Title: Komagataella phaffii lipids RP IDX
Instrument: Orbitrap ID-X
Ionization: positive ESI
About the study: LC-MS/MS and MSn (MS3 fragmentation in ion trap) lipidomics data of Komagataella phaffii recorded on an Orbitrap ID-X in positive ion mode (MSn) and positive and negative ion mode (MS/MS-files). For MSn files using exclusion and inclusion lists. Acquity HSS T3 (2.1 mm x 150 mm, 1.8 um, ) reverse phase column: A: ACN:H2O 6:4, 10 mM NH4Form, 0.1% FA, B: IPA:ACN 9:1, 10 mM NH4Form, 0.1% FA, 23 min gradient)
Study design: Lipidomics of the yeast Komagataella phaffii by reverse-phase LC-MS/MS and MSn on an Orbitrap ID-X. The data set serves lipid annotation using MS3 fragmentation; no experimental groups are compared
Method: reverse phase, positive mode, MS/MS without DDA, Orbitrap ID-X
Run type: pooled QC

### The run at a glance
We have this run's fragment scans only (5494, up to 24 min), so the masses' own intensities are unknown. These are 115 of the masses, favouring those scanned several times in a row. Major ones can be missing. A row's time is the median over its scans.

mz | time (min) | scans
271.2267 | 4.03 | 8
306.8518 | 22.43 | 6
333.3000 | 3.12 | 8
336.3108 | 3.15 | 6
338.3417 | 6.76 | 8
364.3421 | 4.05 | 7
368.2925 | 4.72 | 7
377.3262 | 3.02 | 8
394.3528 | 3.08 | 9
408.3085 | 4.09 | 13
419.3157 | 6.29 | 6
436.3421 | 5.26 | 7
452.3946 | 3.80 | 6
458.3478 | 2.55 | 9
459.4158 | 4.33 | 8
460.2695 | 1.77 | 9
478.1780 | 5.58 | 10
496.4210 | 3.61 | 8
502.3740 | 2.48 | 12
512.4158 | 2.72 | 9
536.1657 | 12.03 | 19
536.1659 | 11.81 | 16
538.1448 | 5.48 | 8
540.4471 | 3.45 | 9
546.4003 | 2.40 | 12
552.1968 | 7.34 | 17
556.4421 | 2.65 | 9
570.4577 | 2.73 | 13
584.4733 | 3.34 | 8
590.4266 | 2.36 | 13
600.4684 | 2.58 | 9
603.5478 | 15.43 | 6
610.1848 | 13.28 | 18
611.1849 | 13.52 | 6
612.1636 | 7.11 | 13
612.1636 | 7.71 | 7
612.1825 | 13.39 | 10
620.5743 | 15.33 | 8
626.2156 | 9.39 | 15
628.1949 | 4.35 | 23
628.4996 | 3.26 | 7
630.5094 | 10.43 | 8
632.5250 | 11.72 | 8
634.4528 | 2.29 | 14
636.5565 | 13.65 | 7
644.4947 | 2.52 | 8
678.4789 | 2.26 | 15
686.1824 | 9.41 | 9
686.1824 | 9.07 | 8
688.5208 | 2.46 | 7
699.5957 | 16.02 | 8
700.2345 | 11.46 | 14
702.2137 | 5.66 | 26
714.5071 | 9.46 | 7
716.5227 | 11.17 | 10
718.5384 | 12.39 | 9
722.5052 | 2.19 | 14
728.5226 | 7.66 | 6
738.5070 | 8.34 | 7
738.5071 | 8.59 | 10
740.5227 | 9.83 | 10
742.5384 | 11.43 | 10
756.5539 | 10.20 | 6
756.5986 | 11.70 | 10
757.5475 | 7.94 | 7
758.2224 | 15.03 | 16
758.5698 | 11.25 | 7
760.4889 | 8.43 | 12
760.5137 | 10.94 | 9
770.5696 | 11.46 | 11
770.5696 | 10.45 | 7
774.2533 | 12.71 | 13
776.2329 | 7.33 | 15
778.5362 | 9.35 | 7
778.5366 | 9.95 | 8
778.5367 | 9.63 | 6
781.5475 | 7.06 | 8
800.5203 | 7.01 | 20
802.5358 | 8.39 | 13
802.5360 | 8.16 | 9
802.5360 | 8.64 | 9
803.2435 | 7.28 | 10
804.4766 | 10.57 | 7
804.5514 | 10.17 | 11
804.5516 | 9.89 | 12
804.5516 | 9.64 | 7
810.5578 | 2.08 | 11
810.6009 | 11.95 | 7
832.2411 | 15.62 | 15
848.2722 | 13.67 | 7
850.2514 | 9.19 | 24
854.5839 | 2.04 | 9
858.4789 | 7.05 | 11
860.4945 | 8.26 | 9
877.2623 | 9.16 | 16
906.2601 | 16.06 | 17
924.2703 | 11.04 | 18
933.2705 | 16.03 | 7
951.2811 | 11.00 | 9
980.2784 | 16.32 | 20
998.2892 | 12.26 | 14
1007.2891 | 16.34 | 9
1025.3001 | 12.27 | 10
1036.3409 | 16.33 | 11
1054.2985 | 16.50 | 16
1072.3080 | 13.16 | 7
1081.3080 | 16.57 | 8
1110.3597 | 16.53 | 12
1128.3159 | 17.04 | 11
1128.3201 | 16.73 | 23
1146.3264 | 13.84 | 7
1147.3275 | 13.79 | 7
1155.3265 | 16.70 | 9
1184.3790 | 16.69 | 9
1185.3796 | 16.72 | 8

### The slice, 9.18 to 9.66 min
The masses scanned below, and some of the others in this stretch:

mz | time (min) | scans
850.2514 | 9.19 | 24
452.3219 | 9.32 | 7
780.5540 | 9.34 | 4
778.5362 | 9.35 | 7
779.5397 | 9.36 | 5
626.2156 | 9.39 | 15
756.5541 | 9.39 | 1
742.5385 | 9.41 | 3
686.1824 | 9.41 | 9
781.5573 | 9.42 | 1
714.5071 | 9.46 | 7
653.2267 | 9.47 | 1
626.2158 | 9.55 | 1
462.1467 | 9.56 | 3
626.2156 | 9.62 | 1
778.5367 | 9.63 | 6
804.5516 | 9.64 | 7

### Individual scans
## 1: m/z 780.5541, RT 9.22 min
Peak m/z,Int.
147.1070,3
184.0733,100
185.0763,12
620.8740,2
Level 3: PC 36:5 | C44H78NO8P | [M+H]+.
Peak assignments:
184.0733 C5H15NO4P+

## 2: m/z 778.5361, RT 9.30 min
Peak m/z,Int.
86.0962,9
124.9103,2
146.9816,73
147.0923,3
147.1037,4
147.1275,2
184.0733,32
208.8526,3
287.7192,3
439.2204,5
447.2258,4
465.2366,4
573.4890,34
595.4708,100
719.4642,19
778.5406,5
Tentative composition C42H78NNaO8P+. (p = 0.51). Class: Glycerophospholipids.
Peak assignments:
778.5406 precursor
595.4708 C39H63O4+
573.4890 C40H63NO+•
465.2366 C23H39NaO6P+
439.2204 C21H37NaO6P+
146.9816 C2H5NaO4P+
86.0962 C5H12N+

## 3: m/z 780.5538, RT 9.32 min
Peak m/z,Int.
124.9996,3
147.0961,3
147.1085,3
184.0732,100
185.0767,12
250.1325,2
[M+H]+ of PC 36:5, C44H78NO8P (rule-based lipid annotation). Sum composition; the individual chains are not resolved.
Peak assignments:
184.0732 C5H15NO4P+

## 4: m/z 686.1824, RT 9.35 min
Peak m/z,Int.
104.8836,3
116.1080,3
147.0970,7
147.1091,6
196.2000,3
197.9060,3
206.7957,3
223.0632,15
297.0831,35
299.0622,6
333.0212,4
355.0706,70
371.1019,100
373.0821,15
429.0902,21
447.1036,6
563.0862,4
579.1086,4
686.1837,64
Likely siloxane background ion. (p = 0.95)

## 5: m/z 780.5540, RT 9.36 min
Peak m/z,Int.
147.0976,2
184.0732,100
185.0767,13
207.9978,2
PC 36:5, C44H78NO8P, [M+H]+; phosphatidylcholine by its class-specific fragments.
Peak assignments:
184.0732 C5H15NO4P+

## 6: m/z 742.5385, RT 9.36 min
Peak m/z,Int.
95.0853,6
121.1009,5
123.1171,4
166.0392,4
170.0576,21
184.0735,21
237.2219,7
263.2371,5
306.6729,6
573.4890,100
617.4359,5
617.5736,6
Ion C41H77NO8P+, likely [M+H]+ of C41H76NO8P; structure open. (p = 0.96).
Peak assignments:
573.4890 C40H63NO+•
263.2371 C18H31O+
184.0735 C5H15NO4P+
170.0576 C4H13NO4P+
123.1171 C9H15+
121.1009 C9H13+
95.0853 C7H11+

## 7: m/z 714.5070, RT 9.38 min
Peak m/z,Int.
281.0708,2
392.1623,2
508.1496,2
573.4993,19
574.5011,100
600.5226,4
Tentative composition C39H73NO8P+.

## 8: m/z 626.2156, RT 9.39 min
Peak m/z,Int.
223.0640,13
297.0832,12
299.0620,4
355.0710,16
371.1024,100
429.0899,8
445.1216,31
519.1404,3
Likely siloxane background ion. This scan alone may not settle the call. (p = 0.93)

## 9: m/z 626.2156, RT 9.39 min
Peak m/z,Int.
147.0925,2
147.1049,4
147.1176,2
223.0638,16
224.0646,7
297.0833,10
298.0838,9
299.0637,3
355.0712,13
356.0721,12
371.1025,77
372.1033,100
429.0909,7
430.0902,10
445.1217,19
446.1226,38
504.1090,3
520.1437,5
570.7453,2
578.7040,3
Likely siloxane background ion. This scan alone may not settle the call. (p = 0.93)

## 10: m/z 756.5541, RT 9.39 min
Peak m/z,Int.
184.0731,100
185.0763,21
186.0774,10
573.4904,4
[M+H]+ of PC 34:3, C42H78NO8P (rule-based lipid annotation). Only the total of carbons and double bonds is known.
Peak assignments:
184.0731 C5H15NO4P+

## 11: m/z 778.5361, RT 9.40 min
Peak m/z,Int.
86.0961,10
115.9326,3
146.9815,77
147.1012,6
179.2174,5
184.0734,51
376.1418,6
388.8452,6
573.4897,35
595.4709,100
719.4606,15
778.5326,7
Appears at about the same time as scan 10, and together they fit one molecule, C42H78NO8P, as [M+H]+ there and [M+Na]+ here. So this ion is probably C42H78NNaO8P+.
Peak assignments:
778.5326 precursor
719.4606 C39H69NaO8P+ (loss of C3H9N)
595.4709 C39H63O4+
573.4897 C40H63NO+•
147.1012 C7H15O3+
146.9815 C2H5NaO4P+
86.0961 C5H12N+

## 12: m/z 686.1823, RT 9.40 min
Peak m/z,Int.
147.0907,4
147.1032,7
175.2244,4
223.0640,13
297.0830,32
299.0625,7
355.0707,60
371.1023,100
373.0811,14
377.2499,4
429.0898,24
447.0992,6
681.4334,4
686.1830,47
Likely siloxane background ion. (p = 0.95)

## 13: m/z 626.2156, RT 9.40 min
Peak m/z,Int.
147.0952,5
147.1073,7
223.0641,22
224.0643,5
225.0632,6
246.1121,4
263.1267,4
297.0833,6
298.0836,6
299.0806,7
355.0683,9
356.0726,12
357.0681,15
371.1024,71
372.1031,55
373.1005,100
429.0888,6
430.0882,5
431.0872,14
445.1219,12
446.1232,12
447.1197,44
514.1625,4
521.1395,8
Likely siloxane background ion. This scan alone may not settle the call. (p = 0.93)

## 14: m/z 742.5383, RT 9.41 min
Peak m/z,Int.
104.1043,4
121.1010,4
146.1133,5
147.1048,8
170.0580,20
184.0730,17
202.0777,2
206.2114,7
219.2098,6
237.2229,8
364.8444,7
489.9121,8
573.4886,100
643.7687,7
Ion C41H77NO8P+, likely [M+H]+ of C41H76NO8P; structure open. (p = 0.94). Class: Glycerophospholipids.
Peak assignments:
219.2098 C16H27+
184.0730 C5H15NO4P+
170.0580 C4H13NO4P+
121.1010 C9H13+

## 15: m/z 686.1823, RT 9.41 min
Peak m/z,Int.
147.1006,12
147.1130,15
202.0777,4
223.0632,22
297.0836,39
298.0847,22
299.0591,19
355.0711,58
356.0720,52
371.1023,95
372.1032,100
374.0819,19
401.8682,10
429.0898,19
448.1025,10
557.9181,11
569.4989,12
Likely siloxane background ion. This scan alone may not settle the call. (p = 0.93)

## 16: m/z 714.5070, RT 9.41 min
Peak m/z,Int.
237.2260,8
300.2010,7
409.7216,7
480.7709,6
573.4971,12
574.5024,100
Tentative composition C39H73NO8P+.

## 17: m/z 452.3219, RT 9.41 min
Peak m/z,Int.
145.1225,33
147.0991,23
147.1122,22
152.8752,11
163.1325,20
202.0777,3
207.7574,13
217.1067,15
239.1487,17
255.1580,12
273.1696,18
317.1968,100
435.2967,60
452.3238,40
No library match. Formula: undetermined. Fragments with one fitting formula: 163.1325 C8H19O3+, 147.1122 C6H15N2O2+, 145.1225 C8H17O2+.

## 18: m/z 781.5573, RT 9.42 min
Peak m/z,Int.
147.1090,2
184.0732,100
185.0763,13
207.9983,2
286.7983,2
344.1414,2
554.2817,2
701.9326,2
Lipid PC 36:5 (C44H78NO8P, [M+H]+); chains and positions are not fixed. The selected precursor is its M+1 isotope peak. (p = 0.93)

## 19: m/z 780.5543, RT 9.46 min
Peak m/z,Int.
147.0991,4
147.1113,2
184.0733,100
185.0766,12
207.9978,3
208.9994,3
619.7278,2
Fragments are those of a phosphatidylcholine. Mass fits PC 36:5, C44H78NO8P, as [M+H]+.
Peak assignments:
184.0733 C5H15NO4P+

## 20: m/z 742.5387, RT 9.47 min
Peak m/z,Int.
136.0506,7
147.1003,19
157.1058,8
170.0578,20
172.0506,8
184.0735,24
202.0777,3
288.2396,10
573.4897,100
Ion C41H77NO8P+, likely [M+H]+ of C41H76NO8P; structure open. (p = 0.95). Class: Glycerophospholipids.
Peak assignments:
573.4897 C40H63NO+•
184.0735 C5H15NO4P+
170.0578 C4H13NO4P+

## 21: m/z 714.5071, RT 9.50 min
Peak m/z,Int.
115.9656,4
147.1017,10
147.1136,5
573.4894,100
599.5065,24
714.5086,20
Lipid: PE 34:3 (C39H72NO8P, [M+H]+). Sum composition; the individual chains are not resolved.
Peak assignments:
714.5086 precursor
147.1017 C7H15O3+

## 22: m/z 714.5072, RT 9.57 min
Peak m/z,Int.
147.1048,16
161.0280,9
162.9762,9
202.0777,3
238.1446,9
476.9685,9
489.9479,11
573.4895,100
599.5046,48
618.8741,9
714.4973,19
Level 3: PE 34:3 | C39H72NO8P | [M+H]+.
Peak assignments:
714.4973 precursor
147.1048 C10H13N+•

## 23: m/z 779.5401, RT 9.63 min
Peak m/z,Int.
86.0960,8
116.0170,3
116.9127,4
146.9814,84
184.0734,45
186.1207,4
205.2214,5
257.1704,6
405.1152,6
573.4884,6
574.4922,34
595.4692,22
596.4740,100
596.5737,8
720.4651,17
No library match. Formula: undetermined. Mass differences fit C3H9N to 720.4651. Fragments with one fitting formula: 86.0960 C5H12N+.

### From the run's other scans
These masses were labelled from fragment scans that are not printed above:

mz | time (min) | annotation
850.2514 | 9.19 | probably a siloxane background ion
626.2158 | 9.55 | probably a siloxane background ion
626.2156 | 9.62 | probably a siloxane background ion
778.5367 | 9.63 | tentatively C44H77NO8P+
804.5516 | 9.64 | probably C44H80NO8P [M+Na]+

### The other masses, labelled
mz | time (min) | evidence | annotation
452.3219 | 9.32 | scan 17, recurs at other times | not assigned (perhaps background, or a peak's tail)
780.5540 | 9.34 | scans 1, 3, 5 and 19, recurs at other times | PC 36:5, C44H78NO8P [M+H]+ (perhaps background, or a peak's tail)
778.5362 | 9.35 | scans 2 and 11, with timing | probably [M+Na]+ of the molecule that gives 756.5541 (PC 34:3)
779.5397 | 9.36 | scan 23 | not assigned
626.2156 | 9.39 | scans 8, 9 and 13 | probably a siloxane background ion
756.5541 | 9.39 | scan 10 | PC 34:3, C42H78NO8P [M+H]+
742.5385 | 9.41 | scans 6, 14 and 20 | probably C41H76NO8P [M+H]+
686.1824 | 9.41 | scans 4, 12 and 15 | probably a siloxane background ion
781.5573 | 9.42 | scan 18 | perhaps an isotope peak of C44H79NO8P+
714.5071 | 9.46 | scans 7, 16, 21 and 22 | PE 34:3, C39H72NO8P [M+H]+
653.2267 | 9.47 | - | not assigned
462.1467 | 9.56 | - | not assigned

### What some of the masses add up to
- At 9.39 min, 2 masses probably come from one molecule, PC 34:3 (C42H78NO8P): 756.5541 [M+H]+ and 778.5362 [M+Na]+.